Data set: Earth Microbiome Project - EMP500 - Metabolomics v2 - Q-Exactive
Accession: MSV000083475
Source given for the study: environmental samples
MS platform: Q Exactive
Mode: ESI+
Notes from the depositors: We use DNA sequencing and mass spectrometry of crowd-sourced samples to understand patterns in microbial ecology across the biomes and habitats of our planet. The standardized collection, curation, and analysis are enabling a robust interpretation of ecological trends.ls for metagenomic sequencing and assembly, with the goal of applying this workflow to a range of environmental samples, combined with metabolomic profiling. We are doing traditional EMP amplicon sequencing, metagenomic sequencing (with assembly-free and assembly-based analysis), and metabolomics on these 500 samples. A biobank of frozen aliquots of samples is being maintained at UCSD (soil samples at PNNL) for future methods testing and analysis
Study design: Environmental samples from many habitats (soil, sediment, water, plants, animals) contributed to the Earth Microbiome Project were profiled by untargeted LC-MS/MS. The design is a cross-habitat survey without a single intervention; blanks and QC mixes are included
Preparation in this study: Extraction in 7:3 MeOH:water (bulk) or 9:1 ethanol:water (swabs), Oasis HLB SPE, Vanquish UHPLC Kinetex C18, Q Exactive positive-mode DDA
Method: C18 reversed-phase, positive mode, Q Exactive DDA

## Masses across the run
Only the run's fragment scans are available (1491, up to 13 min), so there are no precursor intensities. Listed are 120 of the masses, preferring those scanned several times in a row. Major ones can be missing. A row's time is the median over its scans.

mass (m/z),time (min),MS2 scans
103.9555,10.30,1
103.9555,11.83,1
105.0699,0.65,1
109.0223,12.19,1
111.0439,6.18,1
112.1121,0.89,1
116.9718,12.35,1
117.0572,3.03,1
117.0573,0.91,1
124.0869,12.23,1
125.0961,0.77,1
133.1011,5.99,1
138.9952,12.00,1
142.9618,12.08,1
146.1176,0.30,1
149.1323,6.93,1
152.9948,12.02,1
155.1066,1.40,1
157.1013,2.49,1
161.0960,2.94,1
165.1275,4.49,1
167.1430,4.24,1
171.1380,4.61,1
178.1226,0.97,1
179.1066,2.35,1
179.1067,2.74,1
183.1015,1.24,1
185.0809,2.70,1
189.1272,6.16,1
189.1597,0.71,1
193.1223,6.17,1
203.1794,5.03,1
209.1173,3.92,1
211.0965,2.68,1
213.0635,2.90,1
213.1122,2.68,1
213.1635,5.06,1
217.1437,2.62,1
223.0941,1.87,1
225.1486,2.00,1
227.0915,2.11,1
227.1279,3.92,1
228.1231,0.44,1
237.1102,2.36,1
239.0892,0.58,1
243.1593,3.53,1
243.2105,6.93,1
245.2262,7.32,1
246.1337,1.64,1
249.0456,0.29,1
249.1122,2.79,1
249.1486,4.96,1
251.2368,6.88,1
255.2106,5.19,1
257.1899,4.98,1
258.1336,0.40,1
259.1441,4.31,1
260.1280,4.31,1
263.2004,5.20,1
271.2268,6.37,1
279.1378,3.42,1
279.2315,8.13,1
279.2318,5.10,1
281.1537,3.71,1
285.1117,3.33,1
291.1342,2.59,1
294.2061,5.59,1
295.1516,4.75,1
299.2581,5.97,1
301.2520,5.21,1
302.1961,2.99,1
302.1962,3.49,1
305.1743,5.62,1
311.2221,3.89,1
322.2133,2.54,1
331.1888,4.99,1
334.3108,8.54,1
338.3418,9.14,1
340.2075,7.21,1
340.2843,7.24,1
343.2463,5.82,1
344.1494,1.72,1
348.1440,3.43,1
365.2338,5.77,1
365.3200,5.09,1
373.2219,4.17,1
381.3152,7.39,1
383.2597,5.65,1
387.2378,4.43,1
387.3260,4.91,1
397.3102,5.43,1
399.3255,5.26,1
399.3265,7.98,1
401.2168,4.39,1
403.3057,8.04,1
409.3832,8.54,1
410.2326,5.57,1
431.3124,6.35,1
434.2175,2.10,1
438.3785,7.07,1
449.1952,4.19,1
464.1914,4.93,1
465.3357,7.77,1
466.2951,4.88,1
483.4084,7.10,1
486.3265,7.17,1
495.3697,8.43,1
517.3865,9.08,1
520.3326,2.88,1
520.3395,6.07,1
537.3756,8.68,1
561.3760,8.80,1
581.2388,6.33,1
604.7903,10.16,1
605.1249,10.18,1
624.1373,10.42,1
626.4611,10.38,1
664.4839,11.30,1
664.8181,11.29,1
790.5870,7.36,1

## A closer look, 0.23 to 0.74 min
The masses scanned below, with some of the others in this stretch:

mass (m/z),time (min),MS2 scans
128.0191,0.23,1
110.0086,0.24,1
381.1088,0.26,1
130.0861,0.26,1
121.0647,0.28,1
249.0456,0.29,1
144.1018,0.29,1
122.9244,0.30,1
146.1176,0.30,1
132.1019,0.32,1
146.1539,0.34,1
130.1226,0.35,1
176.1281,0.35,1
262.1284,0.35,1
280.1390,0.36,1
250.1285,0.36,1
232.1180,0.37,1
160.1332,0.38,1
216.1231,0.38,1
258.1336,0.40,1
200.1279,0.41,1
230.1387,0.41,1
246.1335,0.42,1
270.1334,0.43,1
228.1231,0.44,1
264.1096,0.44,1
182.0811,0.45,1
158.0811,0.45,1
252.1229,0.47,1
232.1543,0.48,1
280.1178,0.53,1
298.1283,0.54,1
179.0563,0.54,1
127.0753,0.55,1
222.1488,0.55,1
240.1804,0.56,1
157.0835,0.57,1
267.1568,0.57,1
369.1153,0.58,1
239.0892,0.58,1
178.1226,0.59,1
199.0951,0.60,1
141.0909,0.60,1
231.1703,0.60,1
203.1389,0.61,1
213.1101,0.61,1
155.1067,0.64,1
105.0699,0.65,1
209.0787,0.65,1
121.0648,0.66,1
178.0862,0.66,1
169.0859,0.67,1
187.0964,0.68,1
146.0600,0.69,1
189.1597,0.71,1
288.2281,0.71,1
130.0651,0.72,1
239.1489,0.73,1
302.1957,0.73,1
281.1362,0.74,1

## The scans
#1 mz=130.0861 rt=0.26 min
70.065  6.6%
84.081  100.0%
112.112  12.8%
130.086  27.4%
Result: Likely formula C6H11NO2 ([M+H]+, ion C6H12NO2+).
Peaks:
  70.065 C4H8N+ loss of C2H4O2
  84.081 C5H10N+ loss of CH2O2
  130.086 C6H12NO2+ (precursor)
Structure candidates for C6H11NO2 [M+H]+, most likely first:
  Pipecolic acid, O=C(O)C1CCCCN1, p=0.12
  cycloleucine, NC1(C(=O)O)CCCC1, p=0.05
  2-iminohexanoic acid, CCCCC(=N)C(=O)O, p=0.03
  none of these, p=0.80

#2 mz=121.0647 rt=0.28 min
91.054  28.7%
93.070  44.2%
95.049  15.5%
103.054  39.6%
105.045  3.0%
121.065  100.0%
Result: Composition C8H9O+; not identified further.
Peaks:
  91.054 C7H7+ loss of CH2O
  93.070 C7H9+ loss of CO
  95.049 C6H7O+ loss of C2H2
  103.054 C8H7+ loss of H2O
  121.065 C8H9O+ (precursor)

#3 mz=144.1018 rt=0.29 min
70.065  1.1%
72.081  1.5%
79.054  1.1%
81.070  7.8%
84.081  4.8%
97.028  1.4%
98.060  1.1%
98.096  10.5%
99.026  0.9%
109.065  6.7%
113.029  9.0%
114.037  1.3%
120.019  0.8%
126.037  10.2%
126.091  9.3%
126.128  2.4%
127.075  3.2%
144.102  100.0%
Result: Composition C7H14NO2+; not identified further.
Peaks:
  70.065 C4H8N+ loss of C3H6O2
  72.081 C4H10N+ loss of C3H4O2
  79.054 C6H7+
  81.070 C6H9+ loss of CH5NO2
  84.081 C5H10N+ loss of C2H4O2
  98.060 C5H8NO+ loss of C2H6O
  98.096 C6H12N+ loss of CH2O2
  109.065 C7H9O+ loss of H2O + NH3
  126.091 C7H12NO+ loss of H2O
  127.075 C7H11O2+ loss of NH3
  144.102 C7H14NO2+ (precursor)

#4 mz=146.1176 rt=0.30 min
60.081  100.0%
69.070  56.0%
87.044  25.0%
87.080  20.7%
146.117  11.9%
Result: Composition C7H16NO2+; not identified further.
Peaks:
  60.081 C3H10N+ loss of C4H6O2
  69.070 C5H9+ loss of C2H7NO2
  87.044 C4H7O2+ loss of C3H9N
  87.080 C5H11O+ loss of C2H5NO
  146.117 C7H16NO2+ (precursor)

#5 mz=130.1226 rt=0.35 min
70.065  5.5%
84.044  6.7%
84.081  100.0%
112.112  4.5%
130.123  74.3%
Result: Likely formula C7H15NO ([M+H]+, ion C7H16NO+).
Peaks:
  70.065 C4H8N+ loss of C3H8O
  84.081 C5H10N+ loss of C2H6O
  112.112 C7H14N+ loss of H2O
  130.123 C7H16NO+ (precursor)

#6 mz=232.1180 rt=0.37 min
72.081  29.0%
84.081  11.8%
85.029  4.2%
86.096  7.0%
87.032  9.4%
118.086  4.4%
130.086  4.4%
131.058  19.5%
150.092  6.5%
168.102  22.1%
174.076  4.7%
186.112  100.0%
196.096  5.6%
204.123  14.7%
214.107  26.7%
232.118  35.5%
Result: Composition C10H18NO5+; not identified further. Class: Carboxylic acids and derivatives.
Peaks:
  72.081 C4H10N+
  84.081 C5H10N+
  85.029 C4H5O2+
  86.096 C5H12N+
  118.086 C5H12NO2+
  130.086 C6H12NO2+
  150.092 C9H12NO+
  168.102 C9H14NO2+ loss of CH2O2 + H2O
  174.076 C7H12NO4+ loss of C3H6O
  186.112 C9H16NO3+ loss of CH2O2
  196.096 C10H14NO3+ loss of 2 H2O
  204.123 C9H18NO4+ loss of CO
  214.107 C10H16NO4+ loss of H2O
  232.118 C10H18NO5+ (precursor)

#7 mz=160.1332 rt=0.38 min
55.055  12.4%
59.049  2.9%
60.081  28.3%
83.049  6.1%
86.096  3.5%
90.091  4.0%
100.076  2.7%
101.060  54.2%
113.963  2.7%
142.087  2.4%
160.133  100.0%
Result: Composition C8H18NO2+; not identified further. Class: Carboxylic acids and derivatives.
Peaks:
  55.055 C4H7+
  59.049 C3H7O+
  60.081 C3H10N+
  83.049 C5H7O+
  86.096 C5H12N+ loss of C3H6O2
  90.091 C4H12NO+ loss of C4H6O
  100.076 C5H10NO+ loss of C3H8O
  101.060 C5H9O2+ loss of C3H9N
  160.133 C8H18NO2+ (precursor)

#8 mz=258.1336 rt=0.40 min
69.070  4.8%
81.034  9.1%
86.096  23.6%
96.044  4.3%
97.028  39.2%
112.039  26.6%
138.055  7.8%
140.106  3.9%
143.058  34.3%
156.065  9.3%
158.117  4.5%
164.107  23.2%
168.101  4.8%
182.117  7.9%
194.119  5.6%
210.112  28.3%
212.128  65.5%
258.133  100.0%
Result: Composition C12H20NO5+; not identified further.
Peaks:
  69.070 C5H9+
  81.034 C5H5O+
  86.096 C5H12N+
  96.044 C5H6NO+
  97.028 C5H5O2+
  112.039 C5H6NO2+
  138.055 C7H8NO2+
  140.106 C8H14NO+
  156.065 C7H10NO3+
  158.117 C8H16NO2+
  164.107 C10H14NO+ loss of C2H6O4
  168.101 C9H14NO2+ loss of C3H6O3
  182.117 C10H16NO2+ loss of C2H4O3
  210.112 C11H16NO3+ loss of CH4O2
  212.128 C11H18NO3+ loss of CH2O2
  258.133 C12H20NO5+ (precursor)

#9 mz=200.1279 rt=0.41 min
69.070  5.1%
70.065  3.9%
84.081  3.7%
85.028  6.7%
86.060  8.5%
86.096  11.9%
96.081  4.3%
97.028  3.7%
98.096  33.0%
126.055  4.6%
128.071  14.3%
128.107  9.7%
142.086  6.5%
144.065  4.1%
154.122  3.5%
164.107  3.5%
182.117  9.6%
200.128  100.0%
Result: Composition C10H18NO3+; not identified further.
Peaks:
  69.070 C5H9+
  70.065 C4H8N+
  84.081 C5H10N+
  85.028 C4H5O2+
  86.060 C4H8NO+
  86.096 C5H12N+
  96.081 C6H10N+
  97.028 C5H5O2+
  98.096 C6H12N+
  126.055 C6H8NO2+ loss of C4H10O
  128.071 C6H10NO2+ loss of C4H8O
  128.107 C7H14NO+ loss of C3H4O2
  142.086 C7H12NO2+ loss of C3H6O
  144.065 C6H10NO3+ loss of C4H8
  154.122 C9H16NO+ loss of CH2O2
  164.107 C10H14NO+ loss of 2 H2O
  182.117 C10H16NO2+ loss of H2O
  200.128 C10H18NO3+ (precursor)

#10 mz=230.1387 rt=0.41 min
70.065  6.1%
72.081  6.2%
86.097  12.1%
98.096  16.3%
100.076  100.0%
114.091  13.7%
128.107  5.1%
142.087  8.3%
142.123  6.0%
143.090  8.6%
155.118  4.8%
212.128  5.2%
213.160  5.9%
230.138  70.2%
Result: Composition C11H20NO4+; not identified further.
Peaks:
  70.065 C4H8N+
  72.081 C4H10N+
  86.097 C5H12N+
  98.096 C6H12N+
  100.076 C5H10NO+
  114.091 C6H12NO+
  128.107 C7H14NO+
  142.087 C7H12NO2+ loss of C4H8O2
  142.123 C8H16NO+ loss of C3H4O3
  212.128 C11H18NO3+ loss of H2O
  230.138 C11H20NO4+ (precursor)

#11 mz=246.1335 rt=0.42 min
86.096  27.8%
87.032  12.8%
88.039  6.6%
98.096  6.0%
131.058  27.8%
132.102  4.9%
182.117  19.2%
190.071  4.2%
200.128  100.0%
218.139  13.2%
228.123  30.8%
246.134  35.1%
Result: Composition C11H20NO5+; not identified further. Class: Carboxylic acids and derivatives.
Peaks:
  86.096 C5H12N+
  88.039 C3H6NO2+
  98.096 C6H12N+
  132.102 C6H14NO2+
  182.117 C10H16NO2+ loss of CH2O2 + H2O
  190.071 C7H12NO5+ loss of C4H8
  200.128 C10H18NO3+ loss of CH2O2
  218.139 C10H20NO4+ loss of CO
  228.123 C11H18NO4+ loss of H2O
  246.134 C11H20NO5+ (precursor)

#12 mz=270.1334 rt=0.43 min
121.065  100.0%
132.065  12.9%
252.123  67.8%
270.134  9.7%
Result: Likely formula C13H19NO5 ([M+H]+, ion C13H20NO5+).
Peaks:
  121.065 C8H9O+
  132.065 C5H10NO3+
  252.123 C13H18NO4+ loss of H2O
  270.134 C13H20NO5+ (precursor)

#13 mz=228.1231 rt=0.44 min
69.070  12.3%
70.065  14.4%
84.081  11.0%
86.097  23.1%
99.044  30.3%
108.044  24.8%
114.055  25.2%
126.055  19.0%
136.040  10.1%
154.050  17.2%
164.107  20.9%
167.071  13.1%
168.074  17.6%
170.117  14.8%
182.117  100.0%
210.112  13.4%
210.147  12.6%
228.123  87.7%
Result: Composition C11H18NO4+; not identified further.
Peaks:
  69.070 C5H9+
  70.065 C4H8N+
  84.081 C5H10N+
  86.097 C5H12N+
  99.044 C5H7O2+
  108.044 C6H6NO+
  114.055 C5H8NO2+
  126.055 C6H8NO2+
  154.050 C7H8NO3+ loss of C4H10O
  164.107 C10H14NO+ loss of CH2O2 + H2O
  167.071 C9H11O3+ loss of C2H7NO
  170.117 C9H16NO2+ loss of C2H2O2
  182.117 C10H16NO2+ loss of CH2O2
  210.112 C11H16NO3+ loss of H2O
  228.123 C11H18NO4+ (precursor)

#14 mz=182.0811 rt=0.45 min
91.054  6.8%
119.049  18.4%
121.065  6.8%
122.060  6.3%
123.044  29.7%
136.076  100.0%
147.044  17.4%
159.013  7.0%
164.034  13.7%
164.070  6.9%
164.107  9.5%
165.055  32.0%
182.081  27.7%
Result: C9H11NO3, [M+H]+: Tyrosine or an isomer (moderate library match). c1cc(O)ccc1CC(N)C(=O)O.
Peaks:
  91.054 C7H7+ loss of C2H5NO3
  119.049 C8H7O+ loss of CH5NO2
  121.065 C8H9O+ loss of CH3NO2
  123.044 C7H7O2+ loss of C2H5NO
  136.076 C8H10NO+ loss of CH2O2
  147.044 C9H7O2+ loss of H2O + NH3
  165.055 C9H9O3+ loss of NH3
  182.081 C9H12NO3+ (precursor)

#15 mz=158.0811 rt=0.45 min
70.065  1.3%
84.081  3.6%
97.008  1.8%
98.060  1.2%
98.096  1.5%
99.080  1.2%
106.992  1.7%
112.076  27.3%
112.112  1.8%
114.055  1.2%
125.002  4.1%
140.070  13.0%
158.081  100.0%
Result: Likely formula C7H11NO3 ([M+H]+, ion C7H12NO3+).
Peaks:
  70.065 C4H8N+ loss of C3H4O3
  84.081 C5H10N+ loss of C2H2O3
  98.060 C5H8NO+ loss of C2H4O2
  99.080 C6H11O+ loss of CHNO2
  112.076 C6H10NO+ loss of CH2O2
  114.055 C5H8NO2+ loss of C2H4O
  140.070 C7H10NO2+ loss of H2O
  158.081 C7H12NO3+ (precursor)

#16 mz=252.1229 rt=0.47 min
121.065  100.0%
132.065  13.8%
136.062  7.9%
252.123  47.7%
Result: Elutes with scan 12, and the two masses fit one molecule, C13H19NO5, as [M+H]+ there and [M+H-H2O]+ here. That would make the ion C13H18NO4+.
Peaks:
  121.065 C8H9O+
  132.065 C5H10NO3+
  252.123 C13H18NO4+ (precursor)

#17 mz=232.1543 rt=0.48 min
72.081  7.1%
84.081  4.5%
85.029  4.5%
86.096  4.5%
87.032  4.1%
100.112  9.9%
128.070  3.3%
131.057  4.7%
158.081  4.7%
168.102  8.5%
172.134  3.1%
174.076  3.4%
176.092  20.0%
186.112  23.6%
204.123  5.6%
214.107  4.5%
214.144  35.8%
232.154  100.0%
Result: Composition C11H22NO4+; not identified further.
Peaks:
  72.081 C4H10N+
  84.081 C5H10N+
  85.029 C4H5O2+
  86.096 C5H12N+
  100.112 C6H14N+
  128.070 C6H10NO2+
  158.081 C7H12NO3+ loss of C4H10O
  168.102 C9H14NO2+
  172.134 C9H18NO2+ loss of C2H4O2
  174.076 C7H12NO4+ loss of C4H10
  176.092 C7H14NO4+ loss of C4H8
  186.112 C9H16NO3+ loss of C2H6O
  204.123 C9H18NO4+ loss of C2H4
  214.144 C11H20NO3+ loss of H2O
  232.154 C11H22NO4+ (precursor)

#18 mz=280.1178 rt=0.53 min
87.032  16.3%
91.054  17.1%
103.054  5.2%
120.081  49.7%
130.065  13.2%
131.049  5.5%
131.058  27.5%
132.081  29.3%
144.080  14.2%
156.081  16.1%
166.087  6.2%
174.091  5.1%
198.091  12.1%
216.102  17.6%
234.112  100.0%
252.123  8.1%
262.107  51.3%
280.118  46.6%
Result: Composition C14H18NO5+; not identified further. Class: Carboxylic acids and derivatives.
Peaks:
  91.054 C7H7+
  103.054 C8H7+
  120.081 C8H10N+
  130.065 C9H8N+
  131.049 C9H7O+
  132.081 C9H10N+
  144.080 C10H10N+
  156.081 C11H10N+
  166.087 C9H12NO2+
  174.091 C11H12NO+
  198.091 C13H12NO+
  216.102 C13H14NO2+ loss of CH2O2 + H2O
  234.112 C13H16NO3+ loss of CH2O2
  252.123 C13H18NO4+ loss of CO
  262.107 C14H16NO4+ loss of H2O
  280.118 C14H18NO5+ (precursor)

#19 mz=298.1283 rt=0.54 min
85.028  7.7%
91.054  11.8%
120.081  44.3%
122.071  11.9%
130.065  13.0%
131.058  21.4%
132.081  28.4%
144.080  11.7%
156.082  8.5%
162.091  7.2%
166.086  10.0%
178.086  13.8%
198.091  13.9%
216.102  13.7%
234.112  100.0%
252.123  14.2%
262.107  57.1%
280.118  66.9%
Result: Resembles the [M+H]+ spectrum of a known compound (O=CC(NC(Cc1ccccc1)C(=O)O)C(O)C(O)C(O)CO, m/z 328.1391); the precursor differs by -CH2O. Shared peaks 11, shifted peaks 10. Ion C14H20NO6+, neutral C14H19NO6. The link is tentative.
Peaks:
  85.028 C4H5O2+
  91.054 C7H7+
  120.081 C8H10N+
  130.065 C9H8N+
  132.081 C9H10N+
  144.080 C10H10N+
  156.082 C11H10N+
  162.091 C10H12NO+
  166.086 C9H12NO2+
  178.086 C10H12NO2+
  198.091 C13H12NO+
  216.102 C13H14NO2+
  234.112 C13H16NO3+ loss of CH2O2 + H2O
  252.123 C13H18NO4+ loss of CH2O2
  262.107 C14H16NO4+ loss of 2 H2O
  280.118 C14H18NO5+ loss of H2O

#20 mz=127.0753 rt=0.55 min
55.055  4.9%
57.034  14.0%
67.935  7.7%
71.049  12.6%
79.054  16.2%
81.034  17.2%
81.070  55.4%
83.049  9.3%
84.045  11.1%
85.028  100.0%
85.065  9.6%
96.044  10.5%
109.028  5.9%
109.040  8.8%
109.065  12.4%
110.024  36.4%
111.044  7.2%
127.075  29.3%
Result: Composition C7H11O2+; not identified further.
Peaks:
  55.055 C4H7+ loss of C3H4O2
  57.034 C3H5O+ loss of C4H6O
  71.049 C4H7O+ loss of C3H4O
  79.054 C6H7+ loss of CH4O2
  81.034 C5H5O+ loss of C2H6O
  81.070 C6H9+ loss of CH2O2
  83.049 C5H7O+ loss of C2H4O
  85.028 C4H5O2+ loss of C3H6
  85.065 C5H9O+ loss of C2H2O
  109.065 C7H9O+ loss of H2O
  111.044 C6H7O2+ loss of CH4
  127.075 C7H11O2+ (precursor)

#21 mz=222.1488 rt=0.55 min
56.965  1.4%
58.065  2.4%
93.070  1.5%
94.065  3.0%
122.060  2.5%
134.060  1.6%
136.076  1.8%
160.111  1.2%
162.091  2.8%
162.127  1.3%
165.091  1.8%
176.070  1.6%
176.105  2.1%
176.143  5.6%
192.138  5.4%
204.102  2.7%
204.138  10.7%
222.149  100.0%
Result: Best ion formula, uncertain: C13H20NO2+.
Peaks:
  58.065 C3H8N+
  93.070 C7H9+
  94.065 C6H8N+
  122.060 C7H8NO+
  134.060 C8H8NO+ loss of C5H12O
  136.076 C8H10NO+ loss of C5H10O
  160.111 C11H14N+ loss of C2H6O2
  162.091 C10H12NO+ loss of C3H8O
  162.127 C11H16N+ loss of C2H4O2
  165.091 C10H13O2+ loss of C3H7N
  176.143 C12H18N+ loss of CH2O2
  192.138 C12H18NO+ loss of CH2O
  204.138 C13H18NO+ loss of H2O
  222.149 C13H20NO2+ (precursor)

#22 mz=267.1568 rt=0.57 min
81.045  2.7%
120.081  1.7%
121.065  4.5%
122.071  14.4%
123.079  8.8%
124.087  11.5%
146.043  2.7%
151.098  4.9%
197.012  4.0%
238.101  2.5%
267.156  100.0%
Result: By mass alone: 151.098 C7H11N4+, 124.087 C6H10N3+, 122.071 C6H8N3+, 120.081 C8H10N+, 81.045 C4H5N2+.

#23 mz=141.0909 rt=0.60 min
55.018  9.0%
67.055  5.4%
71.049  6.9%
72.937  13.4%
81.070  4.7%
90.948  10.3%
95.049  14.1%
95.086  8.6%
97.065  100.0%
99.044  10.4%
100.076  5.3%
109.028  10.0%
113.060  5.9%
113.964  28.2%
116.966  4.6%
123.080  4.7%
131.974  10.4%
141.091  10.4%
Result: Composition C8H13O2+; not identified further.
Peaks:
  55.018 C3H3O+ loss of C5H10O
  67.055 C5H7+ loss of C3H6O2
  71.049 C4H7O+ loss of C4H6O
  81.070 C6H9+ loss of C2H4O2
  95.049 C6H7O+ loss of C2H6O
  95.086 C7H11+ loss of CH2O2
  97.065 C6H9O+ loss of C2H4O
  99.044 C5H7O2+ loss of C3H6
  113.060 C6H9O2+ loss of C2H4
  123.080 C8H11O+ loss of H2O
  141.091 C8H13O2+ (precursor)

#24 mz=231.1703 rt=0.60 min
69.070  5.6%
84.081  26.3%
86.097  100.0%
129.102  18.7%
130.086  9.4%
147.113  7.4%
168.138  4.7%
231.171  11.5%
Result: Likely formula C11H22N2O3 ([M+H]+, ion C11H23N2O3+). Class: Carboxylic acids and derivatives.
Peaks:
  69.070 C5H9+
  84.081 C5H10N+
  86.097 C5H12N+
  129.102 C6H13N2O+
  130.086 C6H12NO2+
  147.113 C6H15N2O2+ loss of C5H8O
  168.138 C10H18NO+ loss of CH5NO2
  231.171 C11H23N2O3+ (precursor)

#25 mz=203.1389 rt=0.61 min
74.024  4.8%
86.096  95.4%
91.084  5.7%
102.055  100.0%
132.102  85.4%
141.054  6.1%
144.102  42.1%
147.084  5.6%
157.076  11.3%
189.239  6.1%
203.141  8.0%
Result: Likely formula C9H18N2O3 ([M+H]+, ion C9H19N2O3+). Class: Carboxylic acids and derivatives.
Peaks:
  74.024 C2H4NO2+
  86.096 C5H12N+
  102.055 C4H8NO2+
  132.102 C6H14NO2+ loss of C3H5NO
  144.102 C7H14NO2+ loss of C2H5NO
  203.141 C9H19N2O3+ (precursor)
Structure candidates for C9H18N2O3 [M+H]+, most likely first:
  Ala-Ile, CCC(C)C(NC(=O)C(C)N)C(=O)O, p=0.27
  Ala-Leu, CC(C)CC(NC(=O)C(C)N)C(=O)O, p=0.10
  H-Beta-Ala-Leu-OH, CC(C)CC(NC(=O)CCN)C(=O)O, p=0.05
  none of these, p=0.58

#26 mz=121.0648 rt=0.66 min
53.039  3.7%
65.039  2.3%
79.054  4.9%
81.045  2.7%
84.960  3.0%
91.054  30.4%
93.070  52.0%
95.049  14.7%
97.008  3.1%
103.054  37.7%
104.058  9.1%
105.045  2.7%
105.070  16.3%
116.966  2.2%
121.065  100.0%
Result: Composition C8H9O+; not identified further. Class: Benzene and substituted derivatives.
Peaks:
  53.039 C4H5+ loss of C4H4O
  65.039 C5H5+ loss of C3H4O
  79.054 C6H7+ loss of C2H2O
  91.054 C7H7+ loss of CH2O
  93.070 C7H9+ loss of CO
  95.049 C6H7O+ loss of C2H2
  103.054 C8H7+ loss of H2O
  121.065 C8H9O+ (precursor)

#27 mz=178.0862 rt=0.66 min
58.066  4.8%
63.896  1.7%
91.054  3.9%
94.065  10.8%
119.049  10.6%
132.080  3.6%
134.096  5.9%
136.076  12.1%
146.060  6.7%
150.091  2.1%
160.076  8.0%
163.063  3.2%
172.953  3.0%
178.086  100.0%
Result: Composition C10H12NO2+; not identified further.
Peaks:
  58.066 C3H8N+
  91.054 C7H7+ loss of C3H5NO2
  94.065 C6H8N+ loss of C4H4O2
  119.049 C8H7O+ loss of C2H5NO
  132.080 C9H10N+ loss of CH2O2
  134.096 C9H12N+ loss of CO2
  136.076 C8H10NO+ loss of C2H2O
  146.060 C9H8NO+ loss of CH4O
  150.091 C9H12NO+ loss of CO
  160.076 C10H10NO+ loss of H2O
  163.063 C9H9NO2+•
  178.086 C10H12NO2+ (precursor)
Structure candidates, most likely first:
  3-(methoxymethyl)-1H-indol-5-ol, COCc1c[nH]c2ccc(O)cc12 as [M+H]+, p=0.34
  N-Acetyldopamine, CC(=O)NCCc1ccc(O)c(O)c1 as [M+H-H2O]+, p=0.09
  none of these, p=0.57

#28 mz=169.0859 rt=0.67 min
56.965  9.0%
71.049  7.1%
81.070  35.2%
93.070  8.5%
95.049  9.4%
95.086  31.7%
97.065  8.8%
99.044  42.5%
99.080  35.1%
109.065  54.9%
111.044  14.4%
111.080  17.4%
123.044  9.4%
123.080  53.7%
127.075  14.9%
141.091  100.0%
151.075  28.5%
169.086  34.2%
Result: Composition C9H13O3+; not identified further.
Peaks:
  71.049 C4H7O+ loss of C5H6O2
  81.070 C6H9+ loss of C3H4O3
  93.070 C7H9+ loss of C2H4O3
  95.049 C6H7O+ loss of C3H6O2
  95.086 C7H11+ loss of C2H2O3
  97.065 C6H9O+ loss of C3H4O2
  99.044 C5H7O2+ loss of C4H6O
  99.080 C6H11O+ loss of C3H2O2
  109.065 C7H9O+ loss of C2H4O2
  111.044 C6H7O2+ loss of C3H6O
  111.080 C7H11O+ loss of C2H2O2
  123.044 C7H7O2+ loss of C2H6O
  123.080 C8H11O+ loss of CH2O2
  127.075 C7H11O2+ loss of C2H2O
  141.091 C8H13O2+ loss of CO
  151.075 C9H11O2+ loss of H2O
  169.086 C9H13O3+ (precursor)
Structure candidates, most likely first:
  4,7-dioxononanoic acid, CCC(=O)CCC(=O)CCC(=O)O as [M+H-H2O]+, p=0.07
  Epoxyoxophorone, CC1(C)CC(=O)C2OC2(C)C1=O as [M+H]+, p=0.04
  none of these, p=0.89

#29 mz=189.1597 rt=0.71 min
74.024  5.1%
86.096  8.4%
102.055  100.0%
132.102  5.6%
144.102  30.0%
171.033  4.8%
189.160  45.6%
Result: Composition C9H21N2O2+; not identified further. Class: Carboxylic acids and derivatives.
Peaks:
  74.024 C2H4NO2+
  86.096 C5H12N+
  102.055 C4H8NO2+ loss of C5H13N
  132.102 C6H14NO2+ loss of C3H7N
  144.102 C7H14NO2+ loss of C2H7N
  189.160 C9H21N2O2+ (precursor)

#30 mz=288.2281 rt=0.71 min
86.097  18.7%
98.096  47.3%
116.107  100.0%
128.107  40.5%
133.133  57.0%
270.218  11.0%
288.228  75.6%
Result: Likely formula C14H29N3O3 ([M+H]+, ion C14H30N3O3+). Class: Carboxylic acids and derivatives.
Peaks:
  86.097 C5H12N+
  98.096 C6H12N+
  116.107 C6H14NO+
  128.107 C7H14NO+
  133.133 C6H17N2O+
  270.218 C14H28N3O2+ loss of H2O
  288.228 C14H30N3O3+ (precursor)

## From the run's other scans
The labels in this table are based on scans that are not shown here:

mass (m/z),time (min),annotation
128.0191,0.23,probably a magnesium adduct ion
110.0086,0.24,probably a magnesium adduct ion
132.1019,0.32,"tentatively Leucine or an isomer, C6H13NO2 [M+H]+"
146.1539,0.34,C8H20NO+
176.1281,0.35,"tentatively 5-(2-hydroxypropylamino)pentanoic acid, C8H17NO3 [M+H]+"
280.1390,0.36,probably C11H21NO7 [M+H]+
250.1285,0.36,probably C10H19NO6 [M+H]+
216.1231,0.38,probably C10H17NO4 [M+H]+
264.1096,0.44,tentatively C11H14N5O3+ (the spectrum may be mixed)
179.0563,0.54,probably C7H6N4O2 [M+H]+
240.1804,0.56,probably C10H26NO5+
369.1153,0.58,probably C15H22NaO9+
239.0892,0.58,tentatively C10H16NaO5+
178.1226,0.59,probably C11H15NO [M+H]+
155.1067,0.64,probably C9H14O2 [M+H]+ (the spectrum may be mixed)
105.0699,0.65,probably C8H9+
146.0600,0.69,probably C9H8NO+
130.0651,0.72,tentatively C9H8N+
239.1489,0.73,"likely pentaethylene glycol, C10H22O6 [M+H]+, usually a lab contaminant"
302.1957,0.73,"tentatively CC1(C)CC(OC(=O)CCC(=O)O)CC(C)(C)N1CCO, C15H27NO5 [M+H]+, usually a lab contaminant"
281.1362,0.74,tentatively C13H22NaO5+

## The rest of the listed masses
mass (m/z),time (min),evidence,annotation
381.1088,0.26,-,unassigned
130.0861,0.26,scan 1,probably C6H11NO2 [M+H]+
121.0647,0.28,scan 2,C8H9O+
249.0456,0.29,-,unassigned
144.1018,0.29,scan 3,C7H14NO2+
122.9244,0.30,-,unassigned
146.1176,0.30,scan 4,C7H16NO2+
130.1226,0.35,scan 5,probably C7H15NO [M+H]+
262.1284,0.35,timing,probably [M+H-H2O]+ of the molecule that gives 280.1390 (C11H21NO7)
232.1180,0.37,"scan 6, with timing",probably [M+H-H2O]+ of the molecule that gives 250.1285 (C10H19NO6)
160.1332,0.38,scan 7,C8H18NO2+
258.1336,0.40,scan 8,C12H20NO5+
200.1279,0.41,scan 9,C10H18NO3+
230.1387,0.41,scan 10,C11H20NO4+
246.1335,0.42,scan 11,C11H20NO5+
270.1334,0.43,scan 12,probably C13H19NO5 [M+H]+
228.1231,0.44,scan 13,C11H18NO4+
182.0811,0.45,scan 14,"tentatively Tyrosine or an isomer, C9H11NO3 [M+H]+"
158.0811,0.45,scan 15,probably C7H11NO3 [M+H]+
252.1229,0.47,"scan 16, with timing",probably [M+H-H2O]+ of the molecule that gives 270.1334 (C13H19NO5)
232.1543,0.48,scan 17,C11H22NO4+
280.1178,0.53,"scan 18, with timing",probably [M+H-H2O]+ of the molecule that gives 298.1283 (C14H19NO6)
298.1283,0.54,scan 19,probably C14H19NO6 [M+H]+
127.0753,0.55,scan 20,C7H11O2+
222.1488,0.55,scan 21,tentatively C13H20NO2+
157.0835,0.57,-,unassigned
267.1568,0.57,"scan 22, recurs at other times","unassigned (perhaps background, or a peak's tail)"
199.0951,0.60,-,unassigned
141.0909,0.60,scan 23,C8H13O2+
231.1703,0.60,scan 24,probably C11H22N2O3 [M+H]+
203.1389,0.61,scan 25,probably C9H18N2O3 [M+H]+
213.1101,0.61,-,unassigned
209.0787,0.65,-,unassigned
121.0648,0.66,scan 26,C8H9O+
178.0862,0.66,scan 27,C10H12NO2+
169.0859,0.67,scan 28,C9H13O3+
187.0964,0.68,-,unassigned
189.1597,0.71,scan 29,C9H21N2O2+
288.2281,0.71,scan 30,probably C14H29N3O3 [M+H]+

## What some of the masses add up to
- At 0.36 min, 2 masses probably come from one molecule, C11H21NO7: 280.1390 [M+H]+ and 262.1284 [M+H-H2O]+.
- At 0.36 min, 2 masses probably come from one molecule, C10H19NO6: 250.1285 [M+H]+ and 232.1180 [M+H-H2O]+.
- At 0.43 min, 2 masses probably come from one molecule, C13H19NO5: 270.1334 [M+H]+ and 252.1229 [M+H-H2O]+.
- At 0.54 min, 2 masses probably come from one molecule, C14H19NO6: 298.1283 [M+H]+ and 280.1178 [M+H-H2O]+.